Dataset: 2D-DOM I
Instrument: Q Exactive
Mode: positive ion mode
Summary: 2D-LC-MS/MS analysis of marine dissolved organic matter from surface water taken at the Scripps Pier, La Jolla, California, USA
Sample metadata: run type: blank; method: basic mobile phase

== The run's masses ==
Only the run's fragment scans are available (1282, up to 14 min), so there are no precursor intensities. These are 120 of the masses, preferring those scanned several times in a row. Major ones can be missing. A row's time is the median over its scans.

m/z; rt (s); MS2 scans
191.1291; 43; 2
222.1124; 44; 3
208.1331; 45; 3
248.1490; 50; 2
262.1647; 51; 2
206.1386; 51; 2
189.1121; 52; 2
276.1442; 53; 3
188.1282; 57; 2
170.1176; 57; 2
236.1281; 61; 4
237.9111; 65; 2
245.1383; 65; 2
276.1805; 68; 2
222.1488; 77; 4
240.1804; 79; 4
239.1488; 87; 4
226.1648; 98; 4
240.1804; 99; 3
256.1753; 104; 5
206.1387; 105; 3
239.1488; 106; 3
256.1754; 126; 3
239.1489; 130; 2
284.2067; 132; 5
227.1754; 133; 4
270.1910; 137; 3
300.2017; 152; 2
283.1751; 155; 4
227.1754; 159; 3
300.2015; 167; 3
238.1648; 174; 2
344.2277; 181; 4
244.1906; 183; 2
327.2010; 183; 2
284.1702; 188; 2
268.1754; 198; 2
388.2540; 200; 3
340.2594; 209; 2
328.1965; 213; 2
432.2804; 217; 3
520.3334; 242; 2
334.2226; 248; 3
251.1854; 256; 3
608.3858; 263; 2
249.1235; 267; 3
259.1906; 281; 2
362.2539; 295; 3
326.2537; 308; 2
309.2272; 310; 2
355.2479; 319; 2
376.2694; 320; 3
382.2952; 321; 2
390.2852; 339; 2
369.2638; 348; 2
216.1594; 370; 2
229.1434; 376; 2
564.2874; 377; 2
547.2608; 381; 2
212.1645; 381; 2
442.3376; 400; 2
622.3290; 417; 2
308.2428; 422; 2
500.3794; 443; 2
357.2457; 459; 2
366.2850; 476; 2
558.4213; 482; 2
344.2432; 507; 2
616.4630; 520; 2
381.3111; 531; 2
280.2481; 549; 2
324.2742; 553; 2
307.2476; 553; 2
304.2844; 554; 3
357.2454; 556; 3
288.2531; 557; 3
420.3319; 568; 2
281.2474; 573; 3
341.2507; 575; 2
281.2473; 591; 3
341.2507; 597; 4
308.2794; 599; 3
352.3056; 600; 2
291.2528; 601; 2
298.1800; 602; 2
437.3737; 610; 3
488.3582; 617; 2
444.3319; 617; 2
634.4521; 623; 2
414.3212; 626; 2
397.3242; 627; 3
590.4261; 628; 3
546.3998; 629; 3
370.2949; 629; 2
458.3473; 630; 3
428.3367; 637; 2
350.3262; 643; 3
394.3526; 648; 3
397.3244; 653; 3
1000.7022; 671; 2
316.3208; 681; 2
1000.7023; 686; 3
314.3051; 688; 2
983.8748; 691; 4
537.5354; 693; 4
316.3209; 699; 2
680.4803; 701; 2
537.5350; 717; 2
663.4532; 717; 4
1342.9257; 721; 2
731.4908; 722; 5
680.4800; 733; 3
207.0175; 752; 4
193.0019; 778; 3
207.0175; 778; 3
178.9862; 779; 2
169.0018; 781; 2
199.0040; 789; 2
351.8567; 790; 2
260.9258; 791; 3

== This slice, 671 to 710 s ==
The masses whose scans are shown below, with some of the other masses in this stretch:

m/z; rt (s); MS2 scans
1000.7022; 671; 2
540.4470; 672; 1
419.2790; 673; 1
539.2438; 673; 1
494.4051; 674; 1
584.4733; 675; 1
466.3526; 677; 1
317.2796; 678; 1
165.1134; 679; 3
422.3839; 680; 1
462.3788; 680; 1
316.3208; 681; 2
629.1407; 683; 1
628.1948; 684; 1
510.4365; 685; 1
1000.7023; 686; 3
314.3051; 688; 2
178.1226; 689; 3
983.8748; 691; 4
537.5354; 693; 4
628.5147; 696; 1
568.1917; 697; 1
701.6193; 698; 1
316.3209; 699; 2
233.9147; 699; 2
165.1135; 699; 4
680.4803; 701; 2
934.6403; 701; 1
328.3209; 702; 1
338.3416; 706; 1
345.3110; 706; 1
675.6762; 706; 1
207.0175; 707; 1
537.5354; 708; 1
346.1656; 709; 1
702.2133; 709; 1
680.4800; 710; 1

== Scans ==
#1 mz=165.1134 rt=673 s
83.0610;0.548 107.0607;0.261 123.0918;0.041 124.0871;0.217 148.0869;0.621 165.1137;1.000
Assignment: The ion is C8H13N4+. Confidence 1.00.
Assigned peaks:
- 83.0610 = C4H7N2+ loss of C4H6N2
- 107.0607 = C6H7N2+ loss of C2H6N2
- 123.0918 = C7H11N2+ loss of CH2N2
- 124.0871 = C6H10N3+ loss of C2H3N
- 148.0869 = C8H10N3+ loss of NH3
- 165.1137 = C8H13N4+ (precursor)

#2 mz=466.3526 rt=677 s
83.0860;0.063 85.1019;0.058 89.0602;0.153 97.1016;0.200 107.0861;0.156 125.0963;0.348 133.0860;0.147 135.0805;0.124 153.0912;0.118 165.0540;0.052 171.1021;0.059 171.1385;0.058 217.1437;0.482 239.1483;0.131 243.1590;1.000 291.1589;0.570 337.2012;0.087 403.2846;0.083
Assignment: Ion C27H48NO5+, likely [M+NH4]+ of C27H44O5; structure open. Confidence 0.98.
Assigned peaks:
- 83.0860 = C6H11+
- 85.1019 = C6H13+
- 97.1016 = C7H13+
- 107.0861 = C8H11+
- 125.0963 = C8H13O+
- 135.0805 = C9H11O+
- 153.0912 = C9H13O2+
- 171.1021 = C9H15O3+
- 171.1385 = C10H19O2+
- 217.1437 = C11H21O4+
- 243.1590 = C13H23O4+
- 337.2012 = C19H29O5+
- 403.2846 = C25H39O4+
Candidates for C27H44O5 [M+NH4]+, with the chance of each:
- CCOC(=O)CCCCCCCC(=O)OCCOc1ccc(C(C)(C)CC(C)(C)C)cc1 (in silico): 0.10
- something else: 0.90

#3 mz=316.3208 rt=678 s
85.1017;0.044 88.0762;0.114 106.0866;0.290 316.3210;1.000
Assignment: The ion is C19H42NO2+. Confidence 1.00.
Assigned peaks:
- 85.1017 = C6H13+
- 316.3210 = C19H42NO2+ (precursor)

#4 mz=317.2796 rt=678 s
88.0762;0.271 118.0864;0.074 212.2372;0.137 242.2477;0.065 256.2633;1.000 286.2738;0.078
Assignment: The ion is C17H37N2O3+. Confidence 0.93.
Assigned peaks:
- 88.0762 = C4H10NO+
- 118.0864 = C5H12NO2+
- 212.2372 = C14H30N+
- 242.2477 = C15H32NO+ loss of C2H5NO2
- 256.2633 = C16H34NO+ loss of CH3NO2

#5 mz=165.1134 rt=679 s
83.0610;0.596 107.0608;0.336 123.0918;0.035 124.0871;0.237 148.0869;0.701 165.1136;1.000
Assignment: The ion is C8H13N4+. Confidence 1.00.
Assigned peaks:
- 83.0610 = C4H7N2+ loss of C4H6N2
- 107.0608 = C6H7N2+ loss of C2H6N2
- 123.0918 = C7H11N2+ loss of CH2N2
- 124.0871 = C6H10N3+ loss of C2H3N
- 148.0869 = C8H10N3+ loss of NH3
- 165.1136 = C8H13N4+ (precursor)

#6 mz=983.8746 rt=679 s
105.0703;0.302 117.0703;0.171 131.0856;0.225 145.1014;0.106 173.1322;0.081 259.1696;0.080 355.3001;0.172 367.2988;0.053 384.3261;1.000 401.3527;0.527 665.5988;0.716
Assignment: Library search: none. No formula scored well. Small ions: 145.1014 C11H13+, 131.0856 C10H11+, 117.0703 C9H9+, 105.0703 C8H9+.

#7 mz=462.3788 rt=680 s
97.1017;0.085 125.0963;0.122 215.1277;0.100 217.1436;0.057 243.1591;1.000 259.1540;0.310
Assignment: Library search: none. Candidate ion formulas, none certain: C25H52NO6+ 0.73. If right, neutral C25H48O6, [M+NH4]+. If C25H52NO6+: peaks explained: 243.1591 C13H23O4+, 217.1436 C11H21O4+, 215.1277 C11H19O4+, 125.0963 C8H13O+, 97.1017 C7H13+.

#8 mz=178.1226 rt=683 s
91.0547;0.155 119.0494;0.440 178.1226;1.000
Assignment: The ion is C11H16NO+. Confidence 0.99.
Assigned peaks:
- 91.0547 = C7H7+ loss of C4H9NO
- 119.0494 = C8H7O+ loss of C3H9N
- 178.1226 = C11H16NO+ (precursor)
Candidates for C11H16NO [M]+, with the chance of each:
- (2-formylphenyl)methyl-trimethylazanium, C[N+](C)(C)Cc1ccccc1C=O: 0.20
- (4-formylphenyl)methyl-trimethylazanium, C[N+](C)(C)Cc1ccc(C=O)cc1: 0.20
- trimethyl-(2-oxo-1-phenylethyl)azanium, C[N+](C)(C)C(C=O)c1ccccc1: 0.05
- trimethyl(phenacyl)azanium, C[N+](C)(C)CC(=O)c1ccccc1: 0.05
- something else: 0.50

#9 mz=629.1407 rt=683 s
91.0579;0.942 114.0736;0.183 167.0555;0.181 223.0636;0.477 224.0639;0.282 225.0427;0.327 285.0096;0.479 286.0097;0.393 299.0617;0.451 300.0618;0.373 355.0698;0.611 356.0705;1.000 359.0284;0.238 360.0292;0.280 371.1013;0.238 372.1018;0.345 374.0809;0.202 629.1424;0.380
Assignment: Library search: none. No formula scored well.

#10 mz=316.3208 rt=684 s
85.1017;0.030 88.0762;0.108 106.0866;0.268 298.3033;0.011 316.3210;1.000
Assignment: The ion is C19H42NO2+. Confidence 1.00.
Assigned peaks:
- 85.1017 = C6H13+
- 316.3210 = C19H42NO2+ (precursor)

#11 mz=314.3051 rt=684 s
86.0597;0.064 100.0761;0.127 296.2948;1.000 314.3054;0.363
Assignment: Ion C19H40NO2+, likely [M+H]+ of C19H39NO2; structure open. Confidence 0.90.
Assigned peaks:
- 86.0597 = C4H8NO+
- 100.0761 = C5H10NO+
- 296.2948 = C19H38NO+ loss of H2O
- 314.3054 = C19H40NO2+ (precursor)

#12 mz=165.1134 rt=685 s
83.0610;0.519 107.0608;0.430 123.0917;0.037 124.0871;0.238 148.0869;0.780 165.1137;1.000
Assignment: The ion is C8H13N4+. Confidence 1.00.
Assigned peaks:
- 83.0610 = C4H7N2+ loss of C4H6N2
- 107.0608 = C6H7N2+ loss of C2H6N2
- 123.0917 = C7H11N2+ loss of CH2N2
- 124.0871 = C6H10N3+ loss of C2H3N
- 148.0869 = C8H10N3+ loss of NH3
- 165.1137 = C8H13N4+ (precursor)

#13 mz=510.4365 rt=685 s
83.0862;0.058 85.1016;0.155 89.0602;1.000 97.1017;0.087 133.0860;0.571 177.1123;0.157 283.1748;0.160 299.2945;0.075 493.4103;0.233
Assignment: Ion C27H60NO7+, likely [M+NH4]+ of C27H56O7; structure open. Confidence 0.98.
Assigned peaks:
- 83.0862 = C6H11+
- 85.1016 = C6H13+
- 97.1017 = C7H13+
- 493.4103 = C27H57O7+ loss of NH3
Candidates for C27H56O7 [M+NH4]+, with the chance of each:
- CCCCCCCCCCCCCCCOCCOCCOCCOCCOCCOCCO: 0.50
- something else: 0.50

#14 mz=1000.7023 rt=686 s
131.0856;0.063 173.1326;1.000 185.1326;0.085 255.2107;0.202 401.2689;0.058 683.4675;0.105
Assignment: Best ion formula, uncertain: C65H94NO7+. Confidence 0.66.
Assigned peaks:
- 131.0856 = C10H11+
- 173.1326 = C13H17+
- 185.1326 = C14H17+
- 255.2107 = C19H27+
- 401.2689 = C25H37O4+
- 683.4675 = C45H63O5+
Candidates for C65H90O7 [M+NH4]+, with the chance of each:
- CC(C)c1ccc2c(c1)CCC1C(C)(C(=O)OCC(CO)(COC(=O)C3(C)CCCC4(C)c5ccc(C(C)C)cc5CCC34)COC(=O)C3(C)CCCC4(C)c5ccc(C(C)C)cc5CCC34)CCCC21C: 0.45
- CC(C)c1ccc2c(c1)CCC1CC(C)(C(=O)OCC(CO)(COC(=O)C3(C)CCCC4(C)c5ccc(C(C)C)cc5CCC34)COC(=O)C3(C)CCCC4(C)c5ccc(C(C)C)cc5CCC34)CCC21C: 0.04
- something else: 0.51

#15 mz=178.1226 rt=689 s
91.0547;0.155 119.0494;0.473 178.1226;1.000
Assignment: The ion is C11H16NO+. Confidence 0.99.
Assigned peaks:
- 91.0547 = C7H7+ loss of C4H9NO
- 119.0494 = C8H7O+ loss of C3H9N
- 178.1226 = C11H16NO+ (precursor)
Candidates for C11H16NO [M]+, with the chance of each:
- (2-formylphenyl)methyl-trimethylazanium, C[N+](C)(C)Cc1ccccc1C=O: 0.20
- (4-formylphenyl)methyl-trimethylazanium, C[N+](C)(C)Cc1ccc(C=O)cc1: 0.20
- trimethyl-(2-oxo-1-phenylethyl)azanium, C[N+](C)(C)C(C=O)c1ccccc1: 0.05
- trimethyl(phenacyl)azanium, C[N+](C)(C)CC(=O)c1ccccc1: 0.05
- something else: 0.50

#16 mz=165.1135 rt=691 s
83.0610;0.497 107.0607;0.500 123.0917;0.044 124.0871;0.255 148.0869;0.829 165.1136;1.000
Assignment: The ion is C8H13N4+. Confidence 1.00.
Assigned peaks:
- 83.0610 = C4H7N2+ loss of C4H6N2
- 107.0607 = C6H7N2+ loss of C2H6N2
- 123.0917 = C7H11N2+ loss of CH2N2
- 124.0871 = C6H10N3+ loss of C2H3N
- 148.0869 = C8H10N3+ loss of NH3
- 165.1136 = C8H13N4+ (precursor)

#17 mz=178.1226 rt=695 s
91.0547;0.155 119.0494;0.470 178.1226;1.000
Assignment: The ion is C11H16NO+. Confidence 0.96.
Assigned peaks:
- 91.0547 = C7H7+ loss of C4H9NO
- 119.0494 = C8H7O+ loss of C3H9N
- 178.1226 = C11H16NO+ (precursor)

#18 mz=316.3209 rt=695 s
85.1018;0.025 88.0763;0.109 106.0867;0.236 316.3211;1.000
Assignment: The ion is C19H42NO2+. Confidence 1.00.
Assigned peaks:
- 85.1018 = C6H13+
- 316.3211 = C19H42NO2+ (precursor)

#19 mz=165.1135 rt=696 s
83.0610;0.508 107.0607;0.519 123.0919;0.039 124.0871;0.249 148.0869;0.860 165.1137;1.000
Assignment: The ion is C8H13N4+. Confidence 1.00.
Assigned peaks:
- 83.0610 = C4H7N2+ loss of C4H6N2
- 107.0607 = C6H7N2+ loss of C2H6N2
- 123.0919 = C7H11N2+ loss of CH2N2
- 124.0871 = C6H10N3+ loss of C2H3N
- 148.0869 = C8H10N3+ loss of NH3
- 165.1137 = C8H13N4+ (precursor)

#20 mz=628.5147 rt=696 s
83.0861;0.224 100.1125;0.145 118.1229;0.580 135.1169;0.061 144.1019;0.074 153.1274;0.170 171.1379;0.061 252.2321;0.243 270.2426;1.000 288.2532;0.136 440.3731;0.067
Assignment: The ion is C36H70NO7+. Confidence 1.00.
Assigned peaks:
- 83.0861 = C6H11+
- 100.1125 = C6H14N+
- 118.1229 = C6H16NO+
- 135.1169 = C10H15+
- 144.1019 = C7H14NO2+
- 153.1274 = C10H17O+
- 171.1379 = C10H19O2+
- 252.2321 = C16H30NO+
- 270.2426 = C16H32NO2+
- 288.2532 = C16H34NO3+

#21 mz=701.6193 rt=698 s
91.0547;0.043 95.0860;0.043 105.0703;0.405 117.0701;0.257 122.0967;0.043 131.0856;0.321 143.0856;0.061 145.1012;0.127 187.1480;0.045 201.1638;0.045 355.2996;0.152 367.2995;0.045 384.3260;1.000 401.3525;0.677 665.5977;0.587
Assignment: [M+H]+ of C44H80N2O4; a weak lead is CCCCCCC(O)CCCCCCCCCCC(=O)NCc1cccc(CNC(=O)CCCCCCCCCCC(O)CCCCCC)c1 or something close to it. Confidence 0.53.
Assigned peaks:
- 91.0547 = C7H7+
- 95.0860 = C7H11+
- 105.0703 = C8H9+
- 117.0701 = C9H9+
- 122.0967 = C8H12N+
- 131.0856 = C10H11+
- 143.0856 = C11H11+
- 145.1012 = C11H13+
- 187.1480 = C14H19+
- 201.1638 = C15H21+
- 355.2996 = C25H39O+
- 367.2995 = C26H39O+
- 384.3260 = C26H42NO+
- 401.3525 = C26H45N2O+
- 665.5977 = C44H77N2O2+ loss of 2 H2O

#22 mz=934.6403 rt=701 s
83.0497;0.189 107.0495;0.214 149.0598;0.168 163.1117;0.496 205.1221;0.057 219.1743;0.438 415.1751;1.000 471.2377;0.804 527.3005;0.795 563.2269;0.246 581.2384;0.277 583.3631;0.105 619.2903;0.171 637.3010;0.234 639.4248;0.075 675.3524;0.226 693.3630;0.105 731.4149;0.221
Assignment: Likely CC(C)(C)c1cc(CCC(=O)OCC(CO)(COC(=O)CCc2cc(C(C)(C)C)c(O)c(C(C)(C)C)c2)COC(=O)CCc2cc(C(C)(C)C)c(O)c(C(C)(C)C)c2)cc(C(C)(C)C)c1O (C56H84O10, [M+NH4]+). Confidence 0.75.
Assigned peaks:
- 83.0497 = C5H7O+
- 107.0495 = C7H7O+ hydroxybenzyl
- 149.0598 = C9H9O2+
- 163.1117 = C11H15O+
- 205.1221 = C13H17O2+
- 219.1743 = C15H23O+ from *Cc1cc(C(C)(C)C)c(O)c(C(C)(C)C)c1
- 415.1751 = C23H27O7+
- 471.2377 = C27H35O7+
- 527.3005 = C31H43O7+
- 581.2384 = C32H37O10+
- 583.3631 = C35H51O7+
- 637.3010 = C36H45O10+
- 693.3630 = C40H53O10+
Candidates for C56H84O10 [M+NH4]+, with the chance of each:
- CC(C)(C)c1cc(CCC(=O)OCC(CO)(COC(=O)CCc2cc(C(C)(C)C)c(O)c(C(C)(C)C)c2)COC(=O)CCc2cc(C(C)(C)C)c(O)c(C(C)(C)C)c2)cc(C(C)(C)C)c1O: 0.75
- something else: 0.25

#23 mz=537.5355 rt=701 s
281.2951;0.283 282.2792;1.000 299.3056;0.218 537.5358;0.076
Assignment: Likely N-[2-(hexadecanoylamino)ethyl]hexadecanamide, CCCCCCCCCCCCCCCC(=O)NCCNC(=O)CCCCCCCCCCCCCCC or a close isomer (C34H68N2O2, [M+H]+). Confidence 0.73.
Assigned peaks:
- 281.2951 = C18H37N2+
- 282.2792 = C18H36NO+
- 299.3056 = C18H39N2O+
- 537.5358 = C34H69N2O2+ (precursor)

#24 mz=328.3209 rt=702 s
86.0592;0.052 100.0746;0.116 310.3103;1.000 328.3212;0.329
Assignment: Ion C20H42NO2+, likely [M+H]+ of C20H41NO2; structure open. Confidence 0.96.
Assigned peaks:
- 310.3103 = C20H40NO+ loss of H2O
- 328.3212 = C20H42NO2+ (precursor)

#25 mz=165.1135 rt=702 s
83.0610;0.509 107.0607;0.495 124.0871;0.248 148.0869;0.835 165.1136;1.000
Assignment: The ion is C8H13N4+. Confidence 1.00.
Assigned peaks:
- 83.0610 = C4H7N2+ loss of C4H6N2
- 107.0607 = C6H7N2+ loss of C2H6N2
- 124.0871 = C6H10N3+ loss of C2H3N
- 148.0869 = C8H10N3+ loss of NH3
- 165.1136 = C8H13N4+ (precursor)

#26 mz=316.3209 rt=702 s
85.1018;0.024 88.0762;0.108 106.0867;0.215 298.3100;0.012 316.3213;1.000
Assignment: The ion is C19H42NO2+. Confidence 1.00.
Assigned peaks:
- 85.1018 = C6H13+
- 316.3213 = C19H42NO2+ (precursor)

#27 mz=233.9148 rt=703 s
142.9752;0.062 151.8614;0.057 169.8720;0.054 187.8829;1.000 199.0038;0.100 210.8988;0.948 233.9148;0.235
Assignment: Likely inorganic or metal-containing ion. Confidence 0.80.

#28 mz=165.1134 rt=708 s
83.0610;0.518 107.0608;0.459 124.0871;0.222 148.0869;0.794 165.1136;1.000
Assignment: The ion is C8H13N4+. Confidence 1.00.
Assigned peaks:
- 83.0610 = C4H7N2+ loss of C4H6N2
- 107.0608 = C6H7N2+ loss of C2H6N2
- 124.0871 = C6H10N3+ loss of C2H3N
- 148.0869 = C8H10N3+ loss of NH3
- 165.1136 = C8H13N4+ (precursor)

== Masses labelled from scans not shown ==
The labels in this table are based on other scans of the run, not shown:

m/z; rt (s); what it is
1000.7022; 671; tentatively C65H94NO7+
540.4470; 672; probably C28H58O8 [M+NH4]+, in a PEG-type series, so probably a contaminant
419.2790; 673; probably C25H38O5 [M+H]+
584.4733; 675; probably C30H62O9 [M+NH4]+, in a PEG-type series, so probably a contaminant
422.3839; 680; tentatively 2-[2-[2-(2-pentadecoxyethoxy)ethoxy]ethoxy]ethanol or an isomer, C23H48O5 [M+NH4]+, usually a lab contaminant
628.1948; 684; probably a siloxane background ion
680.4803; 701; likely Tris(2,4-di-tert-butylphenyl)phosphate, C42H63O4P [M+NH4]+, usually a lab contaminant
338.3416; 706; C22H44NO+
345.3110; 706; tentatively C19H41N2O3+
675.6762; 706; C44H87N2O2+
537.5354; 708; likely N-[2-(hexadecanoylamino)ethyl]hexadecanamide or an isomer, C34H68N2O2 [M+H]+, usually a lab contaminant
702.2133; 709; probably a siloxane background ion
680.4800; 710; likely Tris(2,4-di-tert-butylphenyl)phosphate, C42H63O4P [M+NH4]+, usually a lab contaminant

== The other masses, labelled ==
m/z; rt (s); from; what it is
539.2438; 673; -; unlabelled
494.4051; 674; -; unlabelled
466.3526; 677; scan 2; probably C27H44O5 [M+NH4]+
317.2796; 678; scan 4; C17H37N2O3+
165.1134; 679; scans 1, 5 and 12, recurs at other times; C8H13N4+ (perhaps background, or a peak's tail)
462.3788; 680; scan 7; unlabelled
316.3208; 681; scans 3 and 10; C19H42NO2+
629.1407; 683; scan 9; unlabelled
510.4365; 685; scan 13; probably C27H56O7 [M+NH4]+
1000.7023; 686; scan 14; tentatively C65H94NO7+
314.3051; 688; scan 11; probably C19H39NO2 [M+H]+
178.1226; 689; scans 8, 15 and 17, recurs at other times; C11H16NO+ (perhaps background, or a peak's tail)
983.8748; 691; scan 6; unlabelled
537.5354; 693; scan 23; likely N-[2-(hexadecanoylamino)ethyl]hexadecanamide or an isomer, C34H68N2O2 [M+H]+, usually a lab contaminant
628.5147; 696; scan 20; C36H70NO7+
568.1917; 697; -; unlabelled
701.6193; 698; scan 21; tentatively CCCCCCC(O)CCCCCCCCCCC(=O)NCc1cccc(CNC(=O)CCCCCCCCCCC(O)CCCCCC)c1 or an isomer, C44H80N2O4 [M+H]+, usually a lab contaminant
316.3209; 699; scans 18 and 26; C19H42NO2+
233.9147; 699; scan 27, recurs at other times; probably an inorganic or metal-containing ion (perhaps background, or a peak's tail)
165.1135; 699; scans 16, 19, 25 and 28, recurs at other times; C8H13N4+ (perhaps background, or a peak's tail)
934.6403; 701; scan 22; likely CC(C)(C)c1cc(CCC(=O)OCC(CO)(COC(=O)CCc2cc(C(C)(C)C)c(O)c(C(C)(C)C)c2)COC(=O)CCc2cc(C(C)(C)C)c(O)c(C(C)(C)C)c2)cc(C(C)(C)C)c1O, C56H84O10 [M+NH4]+, usually a lab contaminant
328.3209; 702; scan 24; probably C20H41NO2 [M+H]+
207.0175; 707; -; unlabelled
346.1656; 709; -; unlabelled